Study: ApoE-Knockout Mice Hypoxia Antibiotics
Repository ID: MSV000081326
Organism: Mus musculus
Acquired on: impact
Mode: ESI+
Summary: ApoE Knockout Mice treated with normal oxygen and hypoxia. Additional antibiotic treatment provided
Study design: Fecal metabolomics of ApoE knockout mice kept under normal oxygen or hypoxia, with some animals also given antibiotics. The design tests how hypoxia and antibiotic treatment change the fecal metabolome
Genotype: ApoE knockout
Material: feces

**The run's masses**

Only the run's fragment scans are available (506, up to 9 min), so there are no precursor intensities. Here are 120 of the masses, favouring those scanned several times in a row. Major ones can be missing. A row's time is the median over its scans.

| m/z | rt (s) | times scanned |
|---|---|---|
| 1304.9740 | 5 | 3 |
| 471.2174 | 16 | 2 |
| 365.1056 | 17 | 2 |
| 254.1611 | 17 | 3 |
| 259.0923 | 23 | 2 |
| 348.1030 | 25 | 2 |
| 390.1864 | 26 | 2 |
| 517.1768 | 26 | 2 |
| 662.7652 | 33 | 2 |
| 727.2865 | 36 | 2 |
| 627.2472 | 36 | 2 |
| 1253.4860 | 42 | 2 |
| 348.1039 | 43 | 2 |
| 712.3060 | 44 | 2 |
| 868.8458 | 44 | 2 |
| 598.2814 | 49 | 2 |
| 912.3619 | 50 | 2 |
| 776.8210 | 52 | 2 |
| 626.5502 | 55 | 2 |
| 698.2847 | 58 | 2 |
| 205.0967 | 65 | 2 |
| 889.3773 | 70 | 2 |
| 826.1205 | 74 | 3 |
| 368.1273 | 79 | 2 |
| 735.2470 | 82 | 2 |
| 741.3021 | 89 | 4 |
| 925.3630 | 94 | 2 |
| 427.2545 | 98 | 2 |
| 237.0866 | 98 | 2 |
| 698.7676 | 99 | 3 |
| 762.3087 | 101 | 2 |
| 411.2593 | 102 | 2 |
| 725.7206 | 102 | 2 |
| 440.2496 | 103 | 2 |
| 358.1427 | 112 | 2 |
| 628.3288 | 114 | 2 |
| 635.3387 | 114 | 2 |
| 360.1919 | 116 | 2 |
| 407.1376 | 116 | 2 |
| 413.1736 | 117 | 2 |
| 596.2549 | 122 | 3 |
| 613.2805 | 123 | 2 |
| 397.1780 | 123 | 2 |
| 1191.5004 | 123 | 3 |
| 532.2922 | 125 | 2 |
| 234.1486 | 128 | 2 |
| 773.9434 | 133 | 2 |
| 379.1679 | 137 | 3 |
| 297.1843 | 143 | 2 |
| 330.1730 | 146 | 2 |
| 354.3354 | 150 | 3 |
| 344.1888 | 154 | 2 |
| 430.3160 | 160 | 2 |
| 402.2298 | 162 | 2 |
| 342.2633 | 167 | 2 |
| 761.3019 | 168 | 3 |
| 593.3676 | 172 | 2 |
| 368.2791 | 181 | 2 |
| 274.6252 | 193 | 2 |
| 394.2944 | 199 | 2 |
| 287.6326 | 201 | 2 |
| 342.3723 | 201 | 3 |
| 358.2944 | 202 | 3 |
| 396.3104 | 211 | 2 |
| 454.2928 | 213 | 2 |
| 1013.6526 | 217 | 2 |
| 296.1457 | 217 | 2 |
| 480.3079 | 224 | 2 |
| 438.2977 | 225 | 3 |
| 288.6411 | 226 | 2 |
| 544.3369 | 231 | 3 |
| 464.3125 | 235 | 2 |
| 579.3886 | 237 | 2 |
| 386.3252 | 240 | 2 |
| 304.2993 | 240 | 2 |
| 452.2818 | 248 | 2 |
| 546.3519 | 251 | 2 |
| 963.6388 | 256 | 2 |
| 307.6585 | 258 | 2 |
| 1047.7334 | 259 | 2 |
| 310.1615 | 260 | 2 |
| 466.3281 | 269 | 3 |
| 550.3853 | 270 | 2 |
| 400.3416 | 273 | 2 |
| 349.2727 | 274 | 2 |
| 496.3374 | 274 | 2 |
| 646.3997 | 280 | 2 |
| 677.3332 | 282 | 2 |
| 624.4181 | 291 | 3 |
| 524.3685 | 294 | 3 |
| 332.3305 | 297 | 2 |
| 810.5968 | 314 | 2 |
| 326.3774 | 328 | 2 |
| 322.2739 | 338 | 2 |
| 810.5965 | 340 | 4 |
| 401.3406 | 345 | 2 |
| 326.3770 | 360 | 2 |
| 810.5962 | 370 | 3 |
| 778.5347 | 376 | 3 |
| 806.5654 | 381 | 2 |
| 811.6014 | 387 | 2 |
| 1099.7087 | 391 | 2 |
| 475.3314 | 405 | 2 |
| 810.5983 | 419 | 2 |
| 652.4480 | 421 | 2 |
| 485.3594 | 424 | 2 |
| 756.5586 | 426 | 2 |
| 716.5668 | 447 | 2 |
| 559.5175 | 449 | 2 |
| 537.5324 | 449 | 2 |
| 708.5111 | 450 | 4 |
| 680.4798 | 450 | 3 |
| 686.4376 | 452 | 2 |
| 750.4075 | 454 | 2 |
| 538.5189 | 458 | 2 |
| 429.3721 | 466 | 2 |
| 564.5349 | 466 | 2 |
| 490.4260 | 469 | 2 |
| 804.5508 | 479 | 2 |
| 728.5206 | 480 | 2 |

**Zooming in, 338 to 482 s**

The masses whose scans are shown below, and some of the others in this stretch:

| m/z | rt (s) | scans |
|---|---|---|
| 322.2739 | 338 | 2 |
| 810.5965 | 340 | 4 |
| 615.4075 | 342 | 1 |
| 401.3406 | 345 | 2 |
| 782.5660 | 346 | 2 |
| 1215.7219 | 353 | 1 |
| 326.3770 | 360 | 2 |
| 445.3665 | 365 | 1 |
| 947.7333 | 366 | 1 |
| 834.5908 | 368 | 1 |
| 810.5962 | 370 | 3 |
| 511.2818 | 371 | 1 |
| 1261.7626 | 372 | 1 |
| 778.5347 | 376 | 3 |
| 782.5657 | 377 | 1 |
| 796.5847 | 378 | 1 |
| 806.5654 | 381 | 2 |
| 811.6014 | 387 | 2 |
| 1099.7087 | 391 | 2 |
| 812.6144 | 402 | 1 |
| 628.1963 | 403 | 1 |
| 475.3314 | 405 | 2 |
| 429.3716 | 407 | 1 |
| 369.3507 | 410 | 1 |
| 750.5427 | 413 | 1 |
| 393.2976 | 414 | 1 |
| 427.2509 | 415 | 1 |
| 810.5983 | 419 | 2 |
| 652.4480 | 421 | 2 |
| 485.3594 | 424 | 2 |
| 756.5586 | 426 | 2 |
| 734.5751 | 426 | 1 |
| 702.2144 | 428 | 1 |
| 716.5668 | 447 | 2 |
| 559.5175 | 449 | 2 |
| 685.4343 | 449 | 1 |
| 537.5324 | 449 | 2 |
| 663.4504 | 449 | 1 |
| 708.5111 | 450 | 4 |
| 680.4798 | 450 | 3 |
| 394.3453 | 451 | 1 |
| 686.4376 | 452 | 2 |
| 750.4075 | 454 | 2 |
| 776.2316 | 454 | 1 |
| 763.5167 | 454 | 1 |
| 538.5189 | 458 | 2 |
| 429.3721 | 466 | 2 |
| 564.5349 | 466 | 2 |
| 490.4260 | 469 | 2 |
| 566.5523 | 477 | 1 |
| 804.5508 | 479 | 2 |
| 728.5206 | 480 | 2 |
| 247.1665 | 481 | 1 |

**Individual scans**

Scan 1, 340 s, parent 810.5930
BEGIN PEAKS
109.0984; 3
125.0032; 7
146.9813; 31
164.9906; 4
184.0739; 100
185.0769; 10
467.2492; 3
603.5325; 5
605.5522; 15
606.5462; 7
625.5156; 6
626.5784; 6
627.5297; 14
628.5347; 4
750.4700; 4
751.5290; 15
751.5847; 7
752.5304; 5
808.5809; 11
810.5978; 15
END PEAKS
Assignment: Composition C44H86NNaO8P+; not identified further. Confidence 0.95. Likely class: Glycerophospholipids.
Assigned peaks:
- 146.9813: C2H5NaO4P+
- 810.5978: C44H86NNaO8P+ precursor

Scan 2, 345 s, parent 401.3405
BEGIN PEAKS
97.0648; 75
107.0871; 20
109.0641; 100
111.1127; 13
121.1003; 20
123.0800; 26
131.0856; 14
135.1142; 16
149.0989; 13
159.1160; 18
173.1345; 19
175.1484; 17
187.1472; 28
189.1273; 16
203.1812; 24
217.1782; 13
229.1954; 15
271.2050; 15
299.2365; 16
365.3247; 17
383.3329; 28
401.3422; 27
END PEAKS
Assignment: Ion C27H45O2+, likely [M+H]+ of C27H44O2; structure open. Confidence 0.98. Likely class: Steroids and steroid derivatives.
Chance of each structure for C27H44O2 [M+H]+:
- CC(C)CC(O)CC(C)C1CCC2C3CCC4=CC(=O)CCC4(C)C3CCC12C (0.09)
- CC(C)CCC(O)C(C)C1CCC2C3CCC4=CC(=O)CCC4(C)C3CCC12C (0.05)
- CC(C)CCCC(C)C1(O)CCC2C3CCC4=CC(=O)CCC4(C)C3CCC21C (0.04)
- other (0.82)
Assigned peaks:
- 97.0648: C6H9O+
- 109.0641: C7H9O+
- 121.1003: C9H13+
- 123.0800: C8H11O+
- 131.0856: C10H11+
- 159.1160: C12H15+
- 175.1484: C13H19+
- 187.1472: C14H19+
- 189.1273: C13H17O+
- 229.1954: C17H25+
- 271.2050: C19H27O+
- 299.2365: C21H31O+
- 401.3422: C27H45O2+ precursor

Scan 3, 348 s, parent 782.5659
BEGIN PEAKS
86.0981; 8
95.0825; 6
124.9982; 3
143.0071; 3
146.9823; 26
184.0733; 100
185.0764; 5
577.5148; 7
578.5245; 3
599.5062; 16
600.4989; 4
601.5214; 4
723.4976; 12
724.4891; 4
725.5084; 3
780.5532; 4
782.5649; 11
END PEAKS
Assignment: Composition C42H82NNaO8P+; not identified further. Confidence 0.97. Likely class: Glycerophospholipids.
Assigned peaks:
- 146.9823: C2H5NaO4P+
- 599.5062: C39H67O4+
- 724.4891: C38H72NNaO8P+
- 782.5649: C42H82NNaO8P+ precursor

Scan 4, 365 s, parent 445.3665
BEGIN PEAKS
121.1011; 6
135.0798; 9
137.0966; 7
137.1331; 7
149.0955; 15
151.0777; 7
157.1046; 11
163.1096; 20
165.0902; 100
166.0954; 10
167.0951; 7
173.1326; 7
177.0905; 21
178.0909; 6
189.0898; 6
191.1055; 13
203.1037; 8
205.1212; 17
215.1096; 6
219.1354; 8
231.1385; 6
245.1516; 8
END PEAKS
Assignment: Composition C29H49O3+; not identified further. Confidence 1.00. Likely class: Prenol lipids.
Assigned peaks:
- 121.1011: C9H13+
- 135.0798: C9H11O+
- 137.0966: C9H13O+
- 137.1331: C10H17+
- 149.0955: C10H13O+
- 165.0902: C10H13O2+
- 173.1326: C13H17+
- 177.0905: C11H13O2+
- 189.0898: C12H13O2+
- 191.1055: C12H15O2+
- 205.1212: C13H17O2+
- 231.1385: C15H19O2+
- 245.1516: C16H21O2+

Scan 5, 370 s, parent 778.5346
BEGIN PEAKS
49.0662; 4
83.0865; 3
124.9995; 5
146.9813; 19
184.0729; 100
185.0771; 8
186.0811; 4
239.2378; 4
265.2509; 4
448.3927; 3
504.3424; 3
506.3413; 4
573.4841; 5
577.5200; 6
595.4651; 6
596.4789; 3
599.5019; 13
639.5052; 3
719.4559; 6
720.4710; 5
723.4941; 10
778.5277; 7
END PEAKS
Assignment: [M+H]+ of PC 36:6, C44H76NO8P. Confidence 0.94.
Assigned peaks:
- 124.9995: C2H6O4P+
- 184.0729: C5H15NO4P+
- 239.2378: C16H31O+
- 265.2509: C18H33O+
- 506.3413: C29H49NO4P+
- 573.4841: C37H65O4+
- 577.5200: C37H69O4+
- 599.5019: C39H67O4+
- 723.4941: C41H72O8P+
- 778.5277: C44H77NO8P+ precursor

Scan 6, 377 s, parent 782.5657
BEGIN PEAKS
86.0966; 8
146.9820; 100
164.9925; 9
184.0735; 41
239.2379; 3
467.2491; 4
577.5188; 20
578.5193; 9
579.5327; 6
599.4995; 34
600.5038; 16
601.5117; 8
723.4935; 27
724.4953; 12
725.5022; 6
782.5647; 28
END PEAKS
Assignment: Ion C42H82NNaO8P+, likely [M+Na]+ of C42H82NO8P; structure open. Confidence 0.96. Likely class: Glycerophospholipids.
Assigned peaks:
- 86.0966: C5H12N+
- 146.9820: C2H5NaO4P+
- 164.9925: C2H7NaO5P+
- 723.4935: C39H73NaO8P+
- 782.5647: C42H82NNaO8P+ precursor

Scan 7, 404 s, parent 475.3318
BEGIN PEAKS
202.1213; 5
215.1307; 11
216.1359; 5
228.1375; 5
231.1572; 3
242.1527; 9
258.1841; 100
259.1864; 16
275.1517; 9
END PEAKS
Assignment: Ion formula probably C31H43N2O2+. This scan alone may not settle the call. Confidence 0.71.
Assigned peaks:
- 202.1213: C13H16NO+
- 215.1307: C14H17NO+•
- 228.1375: C15H18NO+
- 242.1527: C16H20NO+
- 258.1841: C17H24NO+
- 275.1517: C19H19N2+

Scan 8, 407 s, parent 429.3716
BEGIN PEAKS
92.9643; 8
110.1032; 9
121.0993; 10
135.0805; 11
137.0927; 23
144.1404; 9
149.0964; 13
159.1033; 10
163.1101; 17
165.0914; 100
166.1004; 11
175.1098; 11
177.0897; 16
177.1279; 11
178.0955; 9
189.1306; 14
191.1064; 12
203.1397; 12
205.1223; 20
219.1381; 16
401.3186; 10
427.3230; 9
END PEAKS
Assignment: Composition C29H49O2+; not identified further. Confidence 0.97.
Assigned peaks:
- 135.0805: C9H11O+
- 149.0964: C10H13O+
- 165.0914: C10H13O2+
- 177.0897: C11H13O2+
- 177.1279: C12H17O+
- 191.1064: C12H15O2+
- 205.1223: C13H17O2+
- 219.1381: C14H19O2+

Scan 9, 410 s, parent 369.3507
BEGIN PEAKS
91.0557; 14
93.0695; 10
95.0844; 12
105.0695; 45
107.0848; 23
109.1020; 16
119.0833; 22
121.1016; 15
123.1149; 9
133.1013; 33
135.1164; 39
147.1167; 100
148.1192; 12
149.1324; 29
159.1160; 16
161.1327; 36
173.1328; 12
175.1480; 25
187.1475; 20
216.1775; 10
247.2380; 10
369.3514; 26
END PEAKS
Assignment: Composition C27H45+; not identified further. Confidence 1.00. Likely class: Steroids and steroid derivatives.
Assigned peaks:
- 93.0695: C7H9+
- 95.0844: C7H11+
- 105.0695: C8H9+
- 107.0848: C8H11+
- 109.1020: C8H13+
- 121.1016: C9H13+
- 133.1013: C10H13+
- 135.1164: C10H15+
- 147.1167: C11H15+
- 149.1324: C11H17+
- 159.1160: C12H15+
- 161.1327: C12H17+
- 173.1328: C13H17+
- 175.1480: C13H19+
- 187.1475: C14H19+
- 369.3514: C27H45+ precursor

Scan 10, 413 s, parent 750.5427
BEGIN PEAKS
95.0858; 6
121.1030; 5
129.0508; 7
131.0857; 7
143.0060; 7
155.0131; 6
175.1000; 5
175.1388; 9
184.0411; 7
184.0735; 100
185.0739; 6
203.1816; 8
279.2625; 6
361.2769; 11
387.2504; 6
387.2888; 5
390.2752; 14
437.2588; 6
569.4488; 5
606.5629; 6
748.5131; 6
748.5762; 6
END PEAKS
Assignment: Ion formula probably C43H77NO7P+. Confidence 0.76. Likely class: Glycerophospholipids.
Assigned peaks:
- 95.0858: C7H11+
- 131.0857: C10H11+
- 184.0735: C5H15NO4P+
- 361.2769: C26H35N+•
- 387.2888: C25H39O3+
- 390.2752: C20H41NO4P+
- 606.5629: C42H72NO+

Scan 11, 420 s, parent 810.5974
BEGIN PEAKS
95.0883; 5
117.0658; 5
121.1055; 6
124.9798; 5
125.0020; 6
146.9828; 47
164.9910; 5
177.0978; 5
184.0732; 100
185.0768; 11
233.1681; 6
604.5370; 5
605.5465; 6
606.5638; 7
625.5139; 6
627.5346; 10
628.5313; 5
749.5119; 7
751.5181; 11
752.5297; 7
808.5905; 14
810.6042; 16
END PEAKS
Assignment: Ion C46H85NO8P+, likely [M+H]+ of C46H84NO8P; structure open. Confidence 0.84. Likely class: Glycerophospholipids.
Assigned peaks:
- 146.9828: C4H4O4P+
- 184.0732: C5H15NO4P+
- 605.5465: C39H73O4+
- 606.5638: C42H72NO+
- 627.5346: C41H71O4+
- 628.5313: C40H70NO4+
- 810.6042: C46H85NO8P+ precursor

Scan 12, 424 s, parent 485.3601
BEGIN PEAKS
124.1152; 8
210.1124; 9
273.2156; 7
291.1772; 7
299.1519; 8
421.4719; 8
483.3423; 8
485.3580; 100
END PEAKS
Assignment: Ion formula probably C29H50NaO4+. Another ion of the same compound would help confirm this.

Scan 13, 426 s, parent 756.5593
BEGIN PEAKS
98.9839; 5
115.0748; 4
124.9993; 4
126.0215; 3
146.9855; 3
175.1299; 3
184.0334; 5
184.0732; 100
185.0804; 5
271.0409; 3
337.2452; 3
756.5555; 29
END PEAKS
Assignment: Ion C42H79NO8P+, likely [M+H]+ of C42H78NO8P; structure open. Confidence 0.93. Likely class: Glycerophospholipids.
Assigned peaks:
- 98.9839: H4O4P+
- 124.9993: C2H6O4P+
- 184.0732: C5H15NO4P+
- 185.0804: C9H13O4+
- 756.5555: C42H79NO8P+ precursor

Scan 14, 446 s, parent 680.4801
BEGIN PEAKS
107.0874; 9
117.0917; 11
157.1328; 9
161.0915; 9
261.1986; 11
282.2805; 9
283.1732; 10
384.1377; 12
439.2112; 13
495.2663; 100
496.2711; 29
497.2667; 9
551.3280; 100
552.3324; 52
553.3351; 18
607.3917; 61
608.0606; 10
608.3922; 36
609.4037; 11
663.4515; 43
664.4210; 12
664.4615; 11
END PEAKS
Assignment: Likely Tris(2,4-di-tert-butylphenyl)phosphate, CC(C)(C)c1ccc(OP(=O)(Oc2ccc(C(C)(C)C)cc2C(C)(C)C)Oc2ccc(C(C)(C)C)cc2C(C)(C)C)c(C(C)(C)C)c1 (C42H63O4P, [M+NH4]+). Confidence 0.76. Likely class: Organic phosphoric acids and derivatives.
Chance of each structure for C42H63O4P [M+NH4]+:
- Tris(2,4-di-tert-butylphenyl)phosphate, CC(C)(C)c1ccc(OP(=O)(Oc2ccc(C(C)(C)C)cc2C(C)(C)C)Oc2ccc(C(C)(C)C)cc2C(C)(C)C)c(C(C)(C)C)c1 (0.76)
- other (0.24)
Assigned peaks:
- 282.2805: C18H36NO+
- 384.1377: C21H23NO4P+
- 495.2663: C30H40O4P+
- 551.3280: C34H48O4P+
- 552.3324: C34H49O4P+•
- 607.3917: C38H56O4P+
- 609.4037: C38H58O4P+
- 663.4515: C42H64O4P+
- 664.4615: C42H65O4P+•

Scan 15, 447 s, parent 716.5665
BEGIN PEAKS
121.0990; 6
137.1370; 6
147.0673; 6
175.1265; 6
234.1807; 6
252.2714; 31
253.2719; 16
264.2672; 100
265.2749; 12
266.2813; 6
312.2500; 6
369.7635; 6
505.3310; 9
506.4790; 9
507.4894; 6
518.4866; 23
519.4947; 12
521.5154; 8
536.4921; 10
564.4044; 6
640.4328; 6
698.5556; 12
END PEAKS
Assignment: Tentatively the lipid HexCer 34:1;O3 (C40H77NO9, [M+H]+). Confidence 0.69.
Assigned peaks:
- 264.2672: C18H34N+
- 507.4894: C37H63+
- 518.4866: C38H62+•
- 519.4947: C38H63+
- 536.4921: C38H64O+•
- 698.5556: C40H76NO8+

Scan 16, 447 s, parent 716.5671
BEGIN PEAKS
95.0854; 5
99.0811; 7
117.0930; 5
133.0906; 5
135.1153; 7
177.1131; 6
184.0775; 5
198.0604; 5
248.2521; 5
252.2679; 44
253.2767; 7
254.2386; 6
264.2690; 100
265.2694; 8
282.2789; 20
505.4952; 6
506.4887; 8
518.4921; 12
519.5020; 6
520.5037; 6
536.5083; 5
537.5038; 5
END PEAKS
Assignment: Ion C40H78NO9+, likely [M+H]+ of C40H77NO9; structure open. Confidence 0.93. Likely class: Sphingolipids.
Assigned peaks:
- 95.0854: C7H11+
- 99.0811: C6H11O+
- 198.0604: C5H12NO7+
- 252.2679: C17H34N+
- 264.2690: C18H34N+
- 282.2789: C18H36NO+
- 505.4952: C34H65O2+
- 506.4887: C33H64NO2+
- 518.4921: C34H64NO2+
- 537.5038: C38H65O+

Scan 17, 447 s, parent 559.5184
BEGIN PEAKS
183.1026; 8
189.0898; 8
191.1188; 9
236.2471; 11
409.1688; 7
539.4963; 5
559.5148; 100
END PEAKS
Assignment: Ion formula probably C34H68N2NaO2+. Another ion of the same compound would help confirm this.

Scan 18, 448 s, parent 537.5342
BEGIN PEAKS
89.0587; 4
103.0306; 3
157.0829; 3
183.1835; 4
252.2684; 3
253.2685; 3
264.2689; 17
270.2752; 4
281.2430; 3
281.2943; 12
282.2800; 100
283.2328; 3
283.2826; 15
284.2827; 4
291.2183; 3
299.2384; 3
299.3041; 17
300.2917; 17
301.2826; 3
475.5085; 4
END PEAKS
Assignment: Ion formula probably C34H69N2O2+. Confidence 0.63.
Chance of each structure for C34H68N2O2 [M+H]+:
- N-[2-(hexadecanoylamino)ethyl]hexadecanamide, CCCCCCCCCCCCCCCC(=O)NCCNC(=O)CCCCCCCCCCCCCCC (0.33)
- N-(2-aminoethyl)-N-hexadecanoylhexadecanamide, CCCCCCCCCCCCCCCC(=O)N(CCN)C(=O)CCCCCCCCCCCCCCC (0.04)
- other (0.63)
Assigned peaks:
- 264.2689: C18H34N+
- 281.2943: C18H37N2+
- 282.2800: C18H36NO+
- 299.3041: C18H39N2O+

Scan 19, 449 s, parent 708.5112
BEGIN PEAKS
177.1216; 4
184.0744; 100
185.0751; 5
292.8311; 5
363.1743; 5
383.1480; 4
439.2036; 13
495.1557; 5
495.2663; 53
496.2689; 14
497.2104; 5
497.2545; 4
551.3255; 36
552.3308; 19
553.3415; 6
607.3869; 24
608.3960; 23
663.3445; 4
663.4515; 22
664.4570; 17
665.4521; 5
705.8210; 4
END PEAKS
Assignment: Ion formula probably C37H75NO9P+. This scan alone may not settle the call.

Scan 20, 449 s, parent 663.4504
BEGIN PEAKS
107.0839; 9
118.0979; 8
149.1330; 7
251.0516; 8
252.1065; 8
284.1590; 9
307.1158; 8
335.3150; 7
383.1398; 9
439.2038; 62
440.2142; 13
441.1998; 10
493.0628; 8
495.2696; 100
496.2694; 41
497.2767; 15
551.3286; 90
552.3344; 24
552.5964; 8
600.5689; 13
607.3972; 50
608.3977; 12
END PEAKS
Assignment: Elutes with scan 14, and together they fit one molecule, C42H63O4P, as [M+NH4]+ there and [M+H]+ here. Tentatively Tris(2,4-di-tert-butylphenyl)phosphate, CC(C)(C)c1ccc(OP(=O)(Oc2ccc(C(C)(C)C)cc2C(C)(C)C)Oc2ccc(C(C)(C)C)cc2C(C)(C)C)c(C(C)(C)C)c1 (C42H63O4P, [M+H]+).

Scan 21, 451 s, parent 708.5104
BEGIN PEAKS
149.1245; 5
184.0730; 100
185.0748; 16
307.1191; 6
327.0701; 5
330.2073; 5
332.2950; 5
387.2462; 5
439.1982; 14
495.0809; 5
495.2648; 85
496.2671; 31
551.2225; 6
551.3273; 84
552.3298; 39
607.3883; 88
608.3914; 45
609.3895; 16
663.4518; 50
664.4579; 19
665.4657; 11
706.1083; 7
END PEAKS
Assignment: Ion formula probably C37H75NO9P+. This scan alone may not settle the call.

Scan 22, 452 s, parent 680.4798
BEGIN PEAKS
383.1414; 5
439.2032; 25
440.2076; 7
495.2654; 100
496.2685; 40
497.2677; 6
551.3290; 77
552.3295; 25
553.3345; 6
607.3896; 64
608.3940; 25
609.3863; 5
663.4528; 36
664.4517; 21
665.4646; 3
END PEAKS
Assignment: Ion formula probably C42H67NO4P+. Confidence 0.86. Likely class: Organic phosphoric acids and derivatives.
Assigned peaks:
- 383.1414: C22H24O4P+
- 439.2032: C26H32O4P+
- 495.2654: C30H40O4P+
- 551.3290: C34H48O4P+
- 607.3896: C38H56O4P+
- 663.4528: C42H64O4P+
- 664.4517: C41H63NO4P+

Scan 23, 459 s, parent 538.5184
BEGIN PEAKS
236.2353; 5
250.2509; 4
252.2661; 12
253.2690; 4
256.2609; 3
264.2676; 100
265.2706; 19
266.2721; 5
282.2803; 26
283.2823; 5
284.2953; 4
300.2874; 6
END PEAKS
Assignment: Cer 18:1;O2/16:0, C34H67NO3, [M+H]+; ceramide by its class-specific fragments.
Assigned peaks:
- 236.2353: C16H30N+
- 264.2676: C18H34N+
- 282.2803: C18H36NO+
- 300.2874: C18H38NO2+

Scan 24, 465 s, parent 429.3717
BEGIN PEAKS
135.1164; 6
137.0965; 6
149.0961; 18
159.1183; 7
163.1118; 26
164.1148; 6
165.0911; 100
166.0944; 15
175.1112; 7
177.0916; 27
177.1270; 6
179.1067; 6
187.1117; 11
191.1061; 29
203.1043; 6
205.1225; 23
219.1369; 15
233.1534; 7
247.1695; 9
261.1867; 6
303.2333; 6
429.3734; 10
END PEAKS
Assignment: Composition C29H49O2+; not identified further. Confidence 0.98. Likely class: Prenol lipids.
Assigned peaks:
- 135.1164: C10H15+
- 137.0965: C9H13O+
- 149.0961: C10H13O+
- 163.1118: C11H15O+
- 165.0911: C10H13O2+
- 175.1112: C12H15O+
- 177.0916: C11H13O2+
- 177.1270: C12H17O+
- 179.1067: C11H15O2+
- 187.1117: C13H15O+
- 191.1061: C12H15O2+
- 205.1225: C13H17O2+
- 219.1369: C14H19O2+
- 233.1534: C15H21O2+
- 247.1695: C16H23O2+
- 303.2333: C20H31O2+
- 429.3734: C29H49O2+ precursor

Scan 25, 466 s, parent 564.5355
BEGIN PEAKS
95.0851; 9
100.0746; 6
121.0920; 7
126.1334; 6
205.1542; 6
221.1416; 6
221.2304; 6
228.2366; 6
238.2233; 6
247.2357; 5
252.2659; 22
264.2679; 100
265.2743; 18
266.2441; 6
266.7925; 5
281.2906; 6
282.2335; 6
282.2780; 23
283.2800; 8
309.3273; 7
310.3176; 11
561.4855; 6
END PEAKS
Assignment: Cer 18:1;O2/18:1, C36H69NO3, [M+H]+; ceramide by its class-specific fragments. Double-bond positions are not determined.
Assigned peaks:
- 95.0851: C7H11+
- 100.0746: C5H10NO+
- 264.2679: C18H34N+
- 282.2780: C18H36NO+

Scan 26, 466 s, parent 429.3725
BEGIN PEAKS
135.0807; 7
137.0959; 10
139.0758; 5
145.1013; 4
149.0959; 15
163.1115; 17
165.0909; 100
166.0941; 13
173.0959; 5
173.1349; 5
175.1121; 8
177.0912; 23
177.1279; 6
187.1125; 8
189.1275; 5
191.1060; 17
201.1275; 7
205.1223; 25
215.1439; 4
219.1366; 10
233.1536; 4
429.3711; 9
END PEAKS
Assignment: Ion C29H49O2+, likely [M+H]+ of C29H48O2; structure open. Confidence 0.72. Likely class: Prenol lipids.
Assigned peaks:
- 135.0807: C9H11O+
- 137.0959: C9H13O+
- 139.0758: C8H11O2+
- 149.0959: C10H13O+
- 163.1115: C11H15O+
- 165.0909: C10H13O2+
- 173.0959: C12H13O+
- 175.1121: C12H15O+
- 177.0912: C11H13O2+
- 177.1279: C12H17O+
- 187.1125: C13H15O+
- 189.1275: C13H17O+
- 191.1060: C12H15O2+
- 201.1275: C14H17O+
- 205.1223: C13H17O2+
- 215.1439: C15H19O+
- 219.1366: C14H19O2+
- 429.3711: C29H49O2+ precursor

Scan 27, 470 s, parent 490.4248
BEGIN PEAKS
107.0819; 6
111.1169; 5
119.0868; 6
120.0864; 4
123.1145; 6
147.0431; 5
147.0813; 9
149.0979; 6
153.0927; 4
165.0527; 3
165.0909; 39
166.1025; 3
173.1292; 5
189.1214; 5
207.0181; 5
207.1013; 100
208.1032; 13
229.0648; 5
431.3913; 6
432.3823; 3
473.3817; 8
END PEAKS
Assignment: Ion C31H56NO3+, likely [M+NH4]+ of C31H52O3; structure open. Confidence 0.71. Likely class: Prenol lipids. This scan alone may not settle the call.
Chance of each structure for C31H52O3 [M+NH4]+:
- alpha-TOCHOPHERYL ACETATE, CC(=O)Oc1c(C)c(C)c2c(c1C)CCC(C)(CCCC(C)CCCC(C)CCCC(C)C)O2 (0.27)
- other (0.73)
Assigned peaks:
- 111.1169: C8H15+
- 147.0431: C9H7O2+
- 165.0909: C10H13O2+
- 207.1013: C12H15O3+

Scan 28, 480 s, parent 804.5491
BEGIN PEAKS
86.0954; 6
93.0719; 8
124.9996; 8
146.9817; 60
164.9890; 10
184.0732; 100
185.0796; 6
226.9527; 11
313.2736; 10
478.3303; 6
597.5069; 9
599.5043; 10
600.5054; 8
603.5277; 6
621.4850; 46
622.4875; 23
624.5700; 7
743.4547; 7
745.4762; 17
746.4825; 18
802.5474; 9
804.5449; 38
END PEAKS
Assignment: Composition C44H80NNaO8P+; not identified further. Confidence 0.98. Likely class: Glycerophospholipids.
Assigned peaks:
- 86.0954: C5H12N+
- 146.9817: C2H5NaO4P+
- 185.0796: C9H13O4+
- 313.2736: C19H37O3+
- 599.5043: C39H67O4+
- 600.5054: C33H72NNaO4P+
- 745.4762: C41H71NaO8P+
- 746.4825: C41H72NaO8P+•
- 804.5449: C44H80NNaO8P+ precursor

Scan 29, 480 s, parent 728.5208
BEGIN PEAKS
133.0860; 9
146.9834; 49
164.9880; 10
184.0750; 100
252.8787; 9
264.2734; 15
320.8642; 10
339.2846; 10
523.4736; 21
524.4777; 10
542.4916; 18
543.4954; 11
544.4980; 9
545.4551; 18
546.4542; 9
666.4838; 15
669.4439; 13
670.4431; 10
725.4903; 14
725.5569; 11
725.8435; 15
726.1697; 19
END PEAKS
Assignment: Probably PC 32:3, C40H74NO8P, as [M+H]+. Confidence 0.76.
Assigned peaks:
- 146.9834: C4H4O4P+
- 184.0750: C12H10NO+
- 542.4916: C36H64NO2+
- 543.4954: C33H67O5+
- 545.4551: C35H61O4+
- 666.4838: C38H69NO6P+
- 669.4439: C37H66O8P+
- 670.4431: C36H65NO8P+

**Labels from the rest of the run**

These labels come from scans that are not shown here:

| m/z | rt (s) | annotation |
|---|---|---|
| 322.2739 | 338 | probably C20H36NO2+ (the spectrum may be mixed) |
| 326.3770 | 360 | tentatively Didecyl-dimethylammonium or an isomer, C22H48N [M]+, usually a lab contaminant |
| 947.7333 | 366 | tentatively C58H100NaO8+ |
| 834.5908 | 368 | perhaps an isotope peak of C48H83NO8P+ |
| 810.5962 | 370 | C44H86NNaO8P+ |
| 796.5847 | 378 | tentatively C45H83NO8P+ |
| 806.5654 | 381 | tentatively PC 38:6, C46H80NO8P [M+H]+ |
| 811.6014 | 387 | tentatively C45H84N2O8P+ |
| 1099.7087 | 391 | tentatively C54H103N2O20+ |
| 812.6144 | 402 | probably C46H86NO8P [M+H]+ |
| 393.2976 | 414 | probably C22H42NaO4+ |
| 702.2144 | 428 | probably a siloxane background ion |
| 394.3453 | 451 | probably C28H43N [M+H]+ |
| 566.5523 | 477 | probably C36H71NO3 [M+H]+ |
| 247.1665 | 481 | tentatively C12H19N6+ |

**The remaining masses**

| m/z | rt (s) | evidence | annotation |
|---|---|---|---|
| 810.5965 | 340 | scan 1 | C44H86NNaO8P+ |
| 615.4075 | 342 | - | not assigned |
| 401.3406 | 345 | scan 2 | probably C27H44O2 [M+H]+ |
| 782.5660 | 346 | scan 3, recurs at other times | C42H82NNaO8P+ (perhaps background, or a peak's tail) |
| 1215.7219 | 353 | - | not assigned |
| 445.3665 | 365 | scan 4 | C29H49O3+ |
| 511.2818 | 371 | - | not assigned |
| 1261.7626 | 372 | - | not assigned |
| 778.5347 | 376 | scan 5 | PC 36:6, C44H76NO8P [M+H]+ |
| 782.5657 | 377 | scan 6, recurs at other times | probably C42H82NO8P [M+Na]+ (perhaps background, or a peak's tail) |
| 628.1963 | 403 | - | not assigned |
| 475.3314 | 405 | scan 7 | tentatively C31H43N2O2+ |
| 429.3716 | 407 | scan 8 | C29H49O2+ |
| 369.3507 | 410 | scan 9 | C27H45+ |
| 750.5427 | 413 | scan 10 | tentatively C43H77NO7P+ |
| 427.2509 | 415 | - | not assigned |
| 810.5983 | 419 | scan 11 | probably C46H84NO8P [M+H]+ |
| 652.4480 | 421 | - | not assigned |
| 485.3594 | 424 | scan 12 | tentatively C29H50NaO4+ |
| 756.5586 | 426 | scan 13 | probably C42H78NO8P [M+H]+ |
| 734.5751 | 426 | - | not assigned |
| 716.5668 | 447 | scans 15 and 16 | tentatively HexCer 34:1;O3, C40H77NO9 [M+H]+ |
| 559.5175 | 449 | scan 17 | tentatively C34H68N2NaO2+ |
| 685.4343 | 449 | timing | probably [M+Na]+ of the molecule that gives 680.4798 (likely Tris(2,4-di-tert-butylphenyl)phosphate), usually a lab contaminant |
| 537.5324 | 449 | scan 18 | tentatively C34H69N2O2+ |
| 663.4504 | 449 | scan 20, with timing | probably [M+H]+ of the molecule that gives 680.4798 (likely Tris(2,4-di-tert-butylphenyl)phosphate), usually a lab contaminant |
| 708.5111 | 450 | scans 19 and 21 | tentatively C37H75NO9P+ |
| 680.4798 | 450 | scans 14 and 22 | likely Tris(2,4-di-tert-butylphenyl)phosphate, C42H63O4P [M+NH4]+, usually a lab contaminant |
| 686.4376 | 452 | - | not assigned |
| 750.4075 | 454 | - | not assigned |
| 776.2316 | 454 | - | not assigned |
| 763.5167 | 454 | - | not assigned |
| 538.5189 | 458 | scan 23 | Cer 18:1;O2/16:0, C34H67NO3 [M+H]+ |
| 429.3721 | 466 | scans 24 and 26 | probably C29H48O2 [M+H]+ |
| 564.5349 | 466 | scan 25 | Cer 18:1;O2/18:1, C36H69NO3 [M+H]+ |
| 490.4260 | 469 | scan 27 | probably C31H52O3 [M+NH4]+ |
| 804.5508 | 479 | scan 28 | C44H80NNaO8P+ |
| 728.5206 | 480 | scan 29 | likely PC 32:3, C40H74NO8P [M+H]+ |

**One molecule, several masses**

- At 450 s, 3 masses probably come from one molecule, likely Tris(2,4-di-tert-butylphenyl)phosphate (C42H63O4P), usually a lab contaminant: 680.4798 [M+NH4]+, 663.4504 [M+H]+ and 685.4343 [M+Na]+.